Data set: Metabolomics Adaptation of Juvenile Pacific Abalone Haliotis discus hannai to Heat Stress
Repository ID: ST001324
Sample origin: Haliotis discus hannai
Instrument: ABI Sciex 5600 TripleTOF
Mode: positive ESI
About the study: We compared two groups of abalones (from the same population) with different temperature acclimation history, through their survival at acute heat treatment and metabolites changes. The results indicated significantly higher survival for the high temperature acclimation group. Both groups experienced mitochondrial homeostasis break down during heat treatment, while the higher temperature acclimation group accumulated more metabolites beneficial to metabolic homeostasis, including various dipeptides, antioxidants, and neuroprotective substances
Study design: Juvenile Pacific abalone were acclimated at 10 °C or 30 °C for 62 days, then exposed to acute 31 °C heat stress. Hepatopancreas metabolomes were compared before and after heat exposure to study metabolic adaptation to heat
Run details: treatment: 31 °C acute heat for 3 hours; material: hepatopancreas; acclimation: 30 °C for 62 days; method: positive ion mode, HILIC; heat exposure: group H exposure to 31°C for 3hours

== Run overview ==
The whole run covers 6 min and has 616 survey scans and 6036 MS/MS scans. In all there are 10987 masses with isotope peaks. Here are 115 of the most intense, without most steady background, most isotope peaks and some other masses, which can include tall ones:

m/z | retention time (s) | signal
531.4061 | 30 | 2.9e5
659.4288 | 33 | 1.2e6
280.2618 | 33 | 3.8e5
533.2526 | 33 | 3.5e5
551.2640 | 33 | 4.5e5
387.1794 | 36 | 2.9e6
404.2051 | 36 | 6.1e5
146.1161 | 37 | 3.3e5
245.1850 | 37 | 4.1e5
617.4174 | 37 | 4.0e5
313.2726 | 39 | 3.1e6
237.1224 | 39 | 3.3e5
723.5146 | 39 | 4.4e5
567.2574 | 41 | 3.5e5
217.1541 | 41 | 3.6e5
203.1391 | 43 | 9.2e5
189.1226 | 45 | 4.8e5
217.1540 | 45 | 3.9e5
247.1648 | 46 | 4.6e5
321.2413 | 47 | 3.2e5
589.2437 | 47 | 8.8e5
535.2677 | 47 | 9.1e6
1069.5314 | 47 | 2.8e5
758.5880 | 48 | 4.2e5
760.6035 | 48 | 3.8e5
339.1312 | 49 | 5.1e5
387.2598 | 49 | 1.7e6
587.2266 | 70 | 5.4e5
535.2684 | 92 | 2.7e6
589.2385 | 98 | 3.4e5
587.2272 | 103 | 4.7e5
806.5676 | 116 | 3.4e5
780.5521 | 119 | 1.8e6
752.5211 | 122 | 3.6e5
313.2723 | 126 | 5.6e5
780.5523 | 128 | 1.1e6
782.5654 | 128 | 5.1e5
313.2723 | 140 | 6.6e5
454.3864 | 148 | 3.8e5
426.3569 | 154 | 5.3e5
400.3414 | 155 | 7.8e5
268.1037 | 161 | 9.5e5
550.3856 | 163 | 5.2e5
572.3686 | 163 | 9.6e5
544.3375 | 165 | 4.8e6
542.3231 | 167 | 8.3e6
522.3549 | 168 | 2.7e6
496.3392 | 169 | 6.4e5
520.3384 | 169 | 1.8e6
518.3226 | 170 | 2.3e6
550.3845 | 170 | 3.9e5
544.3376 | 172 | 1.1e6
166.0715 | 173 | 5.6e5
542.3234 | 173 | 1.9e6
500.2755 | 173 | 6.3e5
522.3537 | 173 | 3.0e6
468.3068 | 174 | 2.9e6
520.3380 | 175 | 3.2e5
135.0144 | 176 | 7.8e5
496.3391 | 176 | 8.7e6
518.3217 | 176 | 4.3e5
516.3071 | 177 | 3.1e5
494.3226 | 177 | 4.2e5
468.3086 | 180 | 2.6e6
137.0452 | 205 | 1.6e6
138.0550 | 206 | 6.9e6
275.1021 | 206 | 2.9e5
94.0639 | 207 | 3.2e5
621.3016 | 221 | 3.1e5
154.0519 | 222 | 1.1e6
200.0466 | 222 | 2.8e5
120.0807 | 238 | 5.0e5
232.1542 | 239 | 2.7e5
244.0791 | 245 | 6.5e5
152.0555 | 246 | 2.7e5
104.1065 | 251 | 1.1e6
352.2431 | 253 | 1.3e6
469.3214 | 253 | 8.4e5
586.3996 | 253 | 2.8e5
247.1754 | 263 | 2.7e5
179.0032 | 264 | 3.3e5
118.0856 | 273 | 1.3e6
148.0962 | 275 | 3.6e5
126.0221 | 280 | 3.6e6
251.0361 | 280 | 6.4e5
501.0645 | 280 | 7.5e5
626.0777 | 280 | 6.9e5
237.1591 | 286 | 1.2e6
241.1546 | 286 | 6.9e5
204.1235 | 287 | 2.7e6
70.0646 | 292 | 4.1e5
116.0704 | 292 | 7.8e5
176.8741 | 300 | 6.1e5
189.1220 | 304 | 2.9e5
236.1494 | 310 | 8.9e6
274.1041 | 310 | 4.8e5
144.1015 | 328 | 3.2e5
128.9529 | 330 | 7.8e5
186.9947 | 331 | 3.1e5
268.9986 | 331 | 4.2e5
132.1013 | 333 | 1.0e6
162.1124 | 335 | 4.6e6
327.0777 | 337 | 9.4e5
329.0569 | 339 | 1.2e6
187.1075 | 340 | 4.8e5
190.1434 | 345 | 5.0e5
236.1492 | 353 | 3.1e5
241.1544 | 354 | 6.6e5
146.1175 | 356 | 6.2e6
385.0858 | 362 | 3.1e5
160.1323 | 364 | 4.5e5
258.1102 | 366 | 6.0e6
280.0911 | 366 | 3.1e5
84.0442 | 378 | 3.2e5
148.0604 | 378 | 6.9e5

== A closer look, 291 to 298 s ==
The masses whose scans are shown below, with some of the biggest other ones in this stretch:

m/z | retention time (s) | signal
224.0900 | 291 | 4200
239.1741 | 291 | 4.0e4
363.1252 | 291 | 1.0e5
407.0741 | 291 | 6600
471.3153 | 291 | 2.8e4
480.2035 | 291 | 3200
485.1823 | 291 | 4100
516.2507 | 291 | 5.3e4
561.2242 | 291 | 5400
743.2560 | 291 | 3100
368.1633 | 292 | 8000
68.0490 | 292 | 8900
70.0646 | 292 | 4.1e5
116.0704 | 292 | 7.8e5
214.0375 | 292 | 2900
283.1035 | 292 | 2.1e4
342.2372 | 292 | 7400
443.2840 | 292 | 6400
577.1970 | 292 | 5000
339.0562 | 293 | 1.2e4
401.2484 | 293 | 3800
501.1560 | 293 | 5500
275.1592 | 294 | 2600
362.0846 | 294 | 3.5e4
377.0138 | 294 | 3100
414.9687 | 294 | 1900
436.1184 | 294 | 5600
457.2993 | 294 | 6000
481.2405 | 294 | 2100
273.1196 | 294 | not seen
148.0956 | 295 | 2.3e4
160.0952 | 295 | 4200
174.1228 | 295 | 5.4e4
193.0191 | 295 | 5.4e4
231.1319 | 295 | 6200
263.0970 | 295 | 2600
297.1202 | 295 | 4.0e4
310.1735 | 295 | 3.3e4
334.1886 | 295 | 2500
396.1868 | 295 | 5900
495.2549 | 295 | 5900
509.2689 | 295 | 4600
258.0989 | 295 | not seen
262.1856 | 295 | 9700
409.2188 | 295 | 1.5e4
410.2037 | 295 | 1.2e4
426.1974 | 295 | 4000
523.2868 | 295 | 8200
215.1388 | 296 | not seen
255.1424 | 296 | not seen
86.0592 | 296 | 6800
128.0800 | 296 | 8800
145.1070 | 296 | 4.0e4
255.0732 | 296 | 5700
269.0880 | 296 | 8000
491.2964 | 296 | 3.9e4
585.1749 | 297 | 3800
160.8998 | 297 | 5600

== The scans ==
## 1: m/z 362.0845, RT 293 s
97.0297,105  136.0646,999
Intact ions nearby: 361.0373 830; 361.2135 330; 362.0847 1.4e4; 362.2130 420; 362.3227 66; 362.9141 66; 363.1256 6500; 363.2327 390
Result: Ion C11H17N5O7P+, likely [M+H]+ of C11H16N5O7P; structure open.
Peak formulas, by exact mass: 97.0297 C5H5O2+
Ranked candidates for C11H16N5O7P [M+H]+: COP(=O)(O)OCC1OC(n2cnc3c(N)ncnc32)C(O)C1O 0.42 | other 0.58

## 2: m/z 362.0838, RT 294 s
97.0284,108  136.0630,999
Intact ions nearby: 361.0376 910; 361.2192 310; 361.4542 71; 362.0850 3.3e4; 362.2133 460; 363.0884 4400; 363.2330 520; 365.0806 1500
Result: Ion C11H17N5O7P+, likely [M+H]+ of C11H16N5O7P; structure open.
Peak formulas, by exact mass: 97.0284 C5H5O2+
Ranked candidates for C11H16N5O7P [M+H]+: COP(=O)(O)OCC1OC(n2cnc3c(N)ncnc32)C(O)C1O 0.42 | other 0.58

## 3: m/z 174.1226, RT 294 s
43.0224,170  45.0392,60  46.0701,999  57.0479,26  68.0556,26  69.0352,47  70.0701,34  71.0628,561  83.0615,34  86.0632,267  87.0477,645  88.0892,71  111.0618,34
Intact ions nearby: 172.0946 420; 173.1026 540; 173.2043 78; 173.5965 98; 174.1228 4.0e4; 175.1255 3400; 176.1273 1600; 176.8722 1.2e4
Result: Tentative composition C7H16N3O2+. This spectrum alone may not be enough to confirm it. Much of the strong signal is not assigned to this ion.

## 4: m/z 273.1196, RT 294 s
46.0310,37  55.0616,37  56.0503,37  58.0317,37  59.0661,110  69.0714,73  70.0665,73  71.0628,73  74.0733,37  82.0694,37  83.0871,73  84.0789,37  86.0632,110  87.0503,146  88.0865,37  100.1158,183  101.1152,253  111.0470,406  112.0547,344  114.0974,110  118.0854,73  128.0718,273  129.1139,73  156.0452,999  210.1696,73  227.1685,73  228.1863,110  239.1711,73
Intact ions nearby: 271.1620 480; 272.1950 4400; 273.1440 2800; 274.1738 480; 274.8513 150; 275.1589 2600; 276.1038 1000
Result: By mass alone: 83.0871 C6H11+, 70.0665 C4H8N+, 69.0714 C5H9+. No confident formula. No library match.

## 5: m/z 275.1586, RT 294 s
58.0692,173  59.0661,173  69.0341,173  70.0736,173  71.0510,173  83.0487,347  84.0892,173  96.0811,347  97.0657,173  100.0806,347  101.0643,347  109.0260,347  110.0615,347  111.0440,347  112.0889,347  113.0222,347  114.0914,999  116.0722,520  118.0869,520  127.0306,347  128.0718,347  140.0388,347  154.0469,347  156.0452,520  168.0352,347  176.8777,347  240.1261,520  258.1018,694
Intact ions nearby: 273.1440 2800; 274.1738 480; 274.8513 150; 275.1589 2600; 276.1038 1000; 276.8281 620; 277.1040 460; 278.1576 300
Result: By mass alone: 118.0869 C5H12NO2+, 71.0510 C4H7O+. No confident formula. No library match.

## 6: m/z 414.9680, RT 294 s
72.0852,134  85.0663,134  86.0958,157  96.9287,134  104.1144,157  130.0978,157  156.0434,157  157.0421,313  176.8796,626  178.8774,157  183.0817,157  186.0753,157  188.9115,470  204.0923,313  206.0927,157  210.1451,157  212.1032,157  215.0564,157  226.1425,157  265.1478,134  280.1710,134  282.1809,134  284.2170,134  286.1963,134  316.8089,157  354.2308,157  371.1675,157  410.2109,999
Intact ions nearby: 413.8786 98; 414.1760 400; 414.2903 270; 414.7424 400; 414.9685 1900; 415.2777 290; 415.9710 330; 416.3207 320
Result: By mass alone: 86.0958 C5H12N+. Commonly read as 86.0958 (leucine or isoleucine immonium), though other structures fit. No confident formula. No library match.

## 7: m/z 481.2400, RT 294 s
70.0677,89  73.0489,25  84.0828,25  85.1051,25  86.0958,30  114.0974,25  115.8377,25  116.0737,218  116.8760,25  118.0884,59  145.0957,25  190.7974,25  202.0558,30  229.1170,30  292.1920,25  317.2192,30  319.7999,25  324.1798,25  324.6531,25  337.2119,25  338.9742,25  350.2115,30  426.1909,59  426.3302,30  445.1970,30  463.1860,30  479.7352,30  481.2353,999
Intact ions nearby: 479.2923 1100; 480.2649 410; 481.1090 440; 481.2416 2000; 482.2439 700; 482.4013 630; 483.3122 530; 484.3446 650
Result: By mass alone: 118.0884 C5H12NO2+, 86.0958 C5H12N+, 84.0828 C5H10N+. No confident formula. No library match.

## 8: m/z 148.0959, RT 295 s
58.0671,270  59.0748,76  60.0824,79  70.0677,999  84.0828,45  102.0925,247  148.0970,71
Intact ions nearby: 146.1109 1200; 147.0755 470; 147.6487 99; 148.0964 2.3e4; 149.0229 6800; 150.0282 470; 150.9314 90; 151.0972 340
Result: Composition C6H14NO3+; not identified further. Much of the strong signal is not assigned to this ion.

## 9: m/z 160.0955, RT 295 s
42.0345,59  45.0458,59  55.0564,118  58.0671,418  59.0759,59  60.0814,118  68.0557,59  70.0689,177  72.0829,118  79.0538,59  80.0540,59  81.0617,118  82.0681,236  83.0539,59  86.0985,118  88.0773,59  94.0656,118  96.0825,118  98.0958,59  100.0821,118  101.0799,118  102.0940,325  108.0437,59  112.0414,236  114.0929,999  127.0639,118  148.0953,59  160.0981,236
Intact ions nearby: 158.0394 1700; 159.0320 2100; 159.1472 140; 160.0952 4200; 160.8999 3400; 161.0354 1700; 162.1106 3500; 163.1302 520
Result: Tentative composition C7H14NO3+.
Peak formulas, by exact mass: 160.0981 C7H14NO3+ (precursor) | 114.0929 C6H12NO+ (loss of CH2O2) | 112.0414 C5H6NO2+ | 108.0437 C6H6NO+ | 98.0958 C6H12N+ (loss of CH2O3) | 96.0825 C6H10N+ (loss of CH2O2 + H2O) | 94.0656 C6H8N+ | 88.0773 C4H10NO+ (loss of C3H4O2) | 86.0985 C5H12N+ (loss of C2H2O3) | 79.0538 C6H7+ | 72.0829 C4H10N+ (loss of C3H4O3) | 60.0814 C3H10N+ (loss of C4H4O3) | 58.0671 C3H8N+ (loss of C4H6O3) | 42.0345 C2H4N+ (loss of C5H10O3)

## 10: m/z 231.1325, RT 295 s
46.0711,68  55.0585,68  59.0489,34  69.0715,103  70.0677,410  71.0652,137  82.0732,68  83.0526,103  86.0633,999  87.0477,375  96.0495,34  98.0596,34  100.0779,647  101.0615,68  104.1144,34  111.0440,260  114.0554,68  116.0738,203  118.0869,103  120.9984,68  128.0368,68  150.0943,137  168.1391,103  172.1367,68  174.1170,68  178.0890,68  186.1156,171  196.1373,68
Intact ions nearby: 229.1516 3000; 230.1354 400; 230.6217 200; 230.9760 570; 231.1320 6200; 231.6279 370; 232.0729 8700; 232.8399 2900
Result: Tentative composition C10H19N2O4+. This ion alone may not settle the call. Much of the strong signal is not assigned to this ion.

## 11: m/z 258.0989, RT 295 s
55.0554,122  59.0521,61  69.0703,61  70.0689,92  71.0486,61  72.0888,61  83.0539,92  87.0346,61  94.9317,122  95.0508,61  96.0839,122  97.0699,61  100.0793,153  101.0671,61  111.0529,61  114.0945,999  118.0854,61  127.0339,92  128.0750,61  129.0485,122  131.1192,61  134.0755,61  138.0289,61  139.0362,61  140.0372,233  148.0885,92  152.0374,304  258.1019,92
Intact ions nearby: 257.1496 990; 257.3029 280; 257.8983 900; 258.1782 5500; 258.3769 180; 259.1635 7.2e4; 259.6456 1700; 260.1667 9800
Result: By mass alone: 69.0703 C5H9+, 55.0554 C4H7+. No confident formula. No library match.

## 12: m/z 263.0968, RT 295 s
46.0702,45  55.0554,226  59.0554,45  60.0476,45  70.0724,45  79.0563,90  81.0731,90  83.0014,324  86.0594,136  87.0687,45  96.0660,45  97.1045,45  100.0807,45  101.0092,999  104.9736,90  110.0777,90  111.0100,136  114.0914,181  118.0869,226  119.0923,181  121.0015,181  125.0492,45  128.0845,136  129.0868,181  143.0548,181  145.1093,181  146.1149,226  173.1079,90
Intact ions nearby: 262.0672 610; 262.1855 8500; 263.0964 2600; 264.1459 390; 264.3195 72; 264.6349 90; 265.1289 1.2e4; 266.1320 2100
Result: By mass alone: 79.0563 C6H7+, 55.0554 C4H7+. No confident formula. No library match.

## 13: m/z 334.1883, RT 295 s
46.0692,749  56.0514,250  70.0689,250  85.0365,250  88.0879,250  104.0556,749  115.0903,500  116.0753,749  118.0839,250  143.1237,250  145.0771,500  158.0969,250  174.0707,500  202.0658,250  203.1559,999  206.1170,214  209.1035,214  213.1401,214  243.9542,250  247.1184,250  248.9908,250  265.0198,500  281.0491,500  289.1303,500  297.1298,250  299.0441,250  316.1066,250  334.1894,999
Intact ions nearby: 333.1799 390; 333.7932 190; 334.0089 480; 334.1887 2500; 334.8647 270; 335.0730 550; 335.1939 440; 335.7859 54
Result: By mass alone: 88.0879 C3H10N3+, 56.0514 C3H6N+. No confident formula. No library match.

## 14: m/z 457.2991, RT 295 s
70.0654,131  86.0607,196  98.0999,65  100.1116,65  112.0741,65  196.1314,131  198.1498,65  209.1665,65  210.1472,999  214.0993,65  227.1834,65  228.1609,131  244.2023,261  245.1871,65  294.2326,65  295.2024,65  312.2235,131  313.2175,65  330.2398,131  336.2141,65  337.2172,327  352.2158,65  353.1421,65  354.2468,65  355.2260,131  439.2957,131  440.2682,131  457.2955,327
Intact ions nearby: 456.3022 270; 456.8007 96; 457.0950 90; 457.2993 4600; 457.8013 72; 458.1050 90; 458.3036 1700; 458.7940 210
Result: Losses from the precursor: H2O to 439.2957. By mass alone: 100.1116 C6H14N+, 86.0607 C4H8NO+, 70.0654 C4H8N+. No confident formula. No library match.

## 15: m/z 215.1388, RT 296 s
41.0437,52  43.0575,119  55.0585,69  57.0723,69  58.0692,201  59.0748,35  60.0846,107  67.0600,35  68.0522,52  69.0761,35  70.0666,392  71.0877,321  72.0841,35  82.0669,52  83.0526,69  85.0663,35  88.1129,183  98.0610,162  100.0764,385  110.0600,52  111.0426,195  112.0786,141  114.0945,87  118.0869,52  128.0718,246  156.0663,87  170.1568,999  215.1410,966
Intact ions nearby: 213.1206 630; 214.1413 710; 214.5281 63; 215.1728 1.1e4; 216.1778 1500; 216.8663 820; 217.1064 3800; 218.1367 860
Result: Tentative composition C10H19N2O3+.

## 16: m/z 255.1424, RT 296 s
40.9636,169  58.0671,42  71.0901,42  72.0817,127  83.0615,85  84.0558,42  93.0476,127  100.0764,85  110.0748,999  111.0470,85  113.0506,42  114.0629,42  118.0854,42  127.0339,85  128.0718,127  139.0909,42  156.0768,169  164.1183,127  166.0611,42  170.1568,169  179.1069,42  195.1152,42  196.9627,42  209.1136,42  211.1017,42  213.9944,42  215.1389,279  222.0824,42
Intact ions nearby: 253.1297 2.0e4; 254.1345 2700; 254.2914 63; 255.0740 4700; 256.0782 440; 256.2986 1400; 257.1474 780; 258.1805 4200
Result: By mass alone: 83.0615 C4H7N2+, 72.0817 C4H10N+. No confident formula. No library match.

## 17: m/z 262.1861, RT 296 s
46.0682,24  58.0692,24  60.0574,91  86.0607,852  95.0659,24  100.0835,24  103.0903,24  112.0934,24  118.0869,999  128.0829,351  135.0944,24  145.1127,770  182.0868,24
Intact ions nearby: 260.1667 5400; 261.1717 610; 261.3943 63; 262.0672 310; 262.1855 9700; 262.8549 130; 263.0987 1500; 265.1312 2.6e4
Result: By mass alone: 118.0869 C5H12NO2+, 86.0607 C4H8NO+. No confident formula. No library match.

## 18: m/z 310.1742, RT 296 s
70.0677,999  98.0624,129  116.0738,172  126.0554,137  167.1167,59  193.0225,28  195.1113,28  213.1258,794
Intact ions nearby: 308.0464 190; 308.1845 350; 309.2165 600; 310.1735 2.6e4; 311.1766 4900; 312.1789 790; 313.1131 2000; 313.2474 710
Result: Tentative composition C15H24N3O4+. This spectrum alone may not be enough to confirm it. Much of the strong signal is not assigned to this ion.

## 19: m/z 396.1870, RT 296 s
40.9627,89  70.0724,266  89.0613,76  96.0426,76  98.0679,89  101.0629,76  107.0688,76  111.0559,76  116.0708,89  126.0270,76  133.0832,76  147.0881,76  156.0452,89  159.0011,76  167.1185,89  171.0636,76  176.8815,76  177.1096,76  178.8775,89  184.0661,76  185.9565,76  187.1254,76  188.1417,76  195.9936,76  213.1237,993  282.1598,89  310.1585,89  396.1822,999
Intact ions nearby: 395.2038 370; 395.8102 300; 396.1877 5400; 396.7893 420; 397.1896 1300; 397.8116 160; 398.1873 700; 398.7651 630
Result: By mass alone: 116.0708 C5H10NO2+, 89.0613 C4H9O2+. No confident formula. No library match.

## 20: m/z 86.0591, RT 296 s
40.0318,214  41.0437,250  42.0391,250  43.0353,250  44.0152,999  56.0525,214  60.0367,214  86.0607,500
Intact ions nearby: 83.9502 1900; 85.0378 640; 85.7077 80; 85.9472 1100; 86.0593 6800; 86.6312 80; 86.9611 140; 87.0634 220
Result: Tentative composition C4H8NO+. Possibly formed in the source. Much of the strong signal is not assigned to this ion.

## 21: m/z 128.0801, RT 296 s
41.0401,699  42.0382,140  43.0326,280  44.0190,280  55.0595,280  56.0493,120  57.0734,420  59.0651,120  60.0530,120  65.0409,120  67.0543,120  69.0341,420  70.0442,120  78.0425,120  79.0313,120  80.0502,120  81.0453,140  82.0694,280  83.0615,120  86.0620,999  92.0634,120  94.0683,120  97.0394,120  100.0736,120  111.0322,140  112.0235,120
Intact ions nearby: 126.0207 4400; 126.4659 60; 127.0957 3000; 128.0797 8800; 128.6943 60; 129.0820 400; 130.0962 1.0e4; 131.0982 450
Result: Tentative composition C5H10N3O+. This ion alone may not settle the call. Much of the strong signal is not assigned to this ion.

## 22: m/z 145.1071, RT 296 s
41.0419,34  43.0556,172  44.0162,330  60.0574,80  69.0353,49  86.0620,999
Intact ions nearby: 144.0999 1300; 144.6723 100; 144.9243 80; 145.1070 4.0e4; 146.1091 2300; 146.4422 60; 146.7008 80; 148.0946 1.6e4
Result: [M+H]+ of C5H12N4O, probably 4-guanidinobutanamide, NC(=O)CCCN=C(N)N.
Peak formulas, by exact mass: 86.0620 C4H8NO+ (piece *CCCC(N)=O) | 43.0556 C3H7+ (loss of C2H6N4O)
Ranked candidates for C5H12N4O [M+H]+: 4-guanidinobutanamide, NC(=O)CCCN=C(N)N 0.76 | other 0.24

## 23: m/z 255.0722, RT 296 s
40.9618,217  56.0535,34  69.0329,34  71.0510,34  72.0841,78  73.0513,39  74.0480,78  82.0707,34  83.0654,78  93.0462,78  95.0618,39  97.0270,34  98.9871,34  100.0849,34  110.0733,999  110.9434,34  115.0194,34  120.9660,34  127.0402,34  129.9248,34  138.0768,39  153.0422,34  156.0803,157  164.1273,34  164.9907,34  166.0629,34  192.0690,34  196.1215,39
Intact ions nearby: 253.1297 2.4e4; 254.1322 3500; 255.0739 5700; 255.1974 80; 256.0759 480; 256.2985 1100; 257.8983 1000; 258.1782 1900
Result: Candidate ion formulas, none certain: C9H11N4O5+, score 0.19. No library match.

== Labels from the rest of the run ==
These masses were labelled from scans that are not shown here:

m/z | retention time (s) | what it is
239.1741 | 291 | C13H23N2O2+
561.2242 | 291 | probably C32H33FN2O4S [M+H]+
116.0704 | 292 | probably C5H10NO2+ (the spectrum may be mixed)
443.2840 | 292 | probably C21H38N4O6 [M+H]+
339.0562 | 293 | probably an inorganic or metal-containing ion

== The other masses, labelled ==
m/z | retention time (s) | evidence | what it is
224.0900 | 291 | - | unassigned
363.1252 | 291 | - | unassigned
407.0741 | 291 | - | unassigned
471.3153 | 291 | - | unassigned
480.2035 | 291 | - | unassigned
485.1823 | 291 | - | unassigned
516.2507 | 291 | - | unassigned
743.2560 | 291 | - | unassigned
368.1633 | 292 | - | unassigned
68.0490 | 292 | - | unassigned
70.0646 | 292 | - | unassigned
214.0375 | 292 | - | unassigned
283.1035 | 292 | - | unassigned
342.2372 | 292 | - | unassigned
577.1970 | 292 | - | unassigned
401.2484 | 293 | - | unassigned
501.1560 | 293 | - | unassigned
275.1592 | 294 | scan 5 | unassigned
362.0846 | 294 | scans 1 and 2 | probably C11H16N5O7P [M+H]+
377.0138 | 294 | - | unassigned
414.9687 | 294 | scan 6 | unassigned
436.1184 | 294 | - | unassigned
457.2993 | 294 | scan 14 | unassigned
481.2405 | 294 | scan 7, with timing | probably [M+K]+ of the molecule that gives 443.2840 (C21H38N4O6)
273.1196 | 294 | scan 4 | unassigned
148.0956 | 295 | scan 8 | probably C6H14NO3+ (the spectrum may be mixed)
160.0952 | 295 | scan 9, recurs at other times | tentatively C7H14NO3+ (perhaps background, or a peak's tail)
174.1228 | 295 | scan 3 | tentatively C7H16N3O2+ (the spectrum may be mixed)
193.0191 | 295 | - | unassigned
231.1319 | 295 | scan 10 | tentatively C10H19N2O4+ (the spectrum may be mixed)
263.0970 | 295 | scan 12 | unassigned
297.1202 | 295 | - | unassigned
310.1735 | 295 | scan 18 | tentatively C15H24N3O4+ (the spectrum may be mixed)
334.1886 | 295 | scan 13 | unassigned
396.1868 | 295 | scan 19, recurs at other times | unassigned (perhaps background, or a peak's tail)
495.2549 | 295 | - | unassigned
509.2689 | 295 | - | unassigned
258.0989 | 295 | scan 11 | unassigned
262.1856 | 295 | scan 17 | unassigned
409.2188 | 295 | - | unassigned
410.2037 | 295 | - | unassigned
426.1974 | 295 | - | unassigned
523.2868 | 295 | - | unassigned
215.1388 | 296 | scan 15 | tentatively C10H19N2O3+ (not in the survey scan, so doubtful)
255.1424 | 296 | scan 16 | unassigned
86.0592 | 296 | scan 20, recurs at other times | tentatively C4H8NO+ (the spectrum may be mixed) (perhaps background, or a peak's tail)
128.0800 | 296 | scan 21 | tentatively C5H10N3O+ (the spectrum may be mixed)
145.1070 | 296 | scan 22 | likely 4-guanidinobutanamide, C5H12N4O [M+H]+
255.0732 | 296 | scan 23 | unassigned
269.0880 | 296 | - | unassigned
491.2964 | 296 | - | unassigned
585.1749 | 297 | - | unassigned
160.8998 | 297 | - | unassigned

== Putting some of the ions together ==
- At 292 s, 2 masses probably come from one molecule, C21H38N4O6: 443.2840 [M+H]+ and 481.2405 [M+K]+.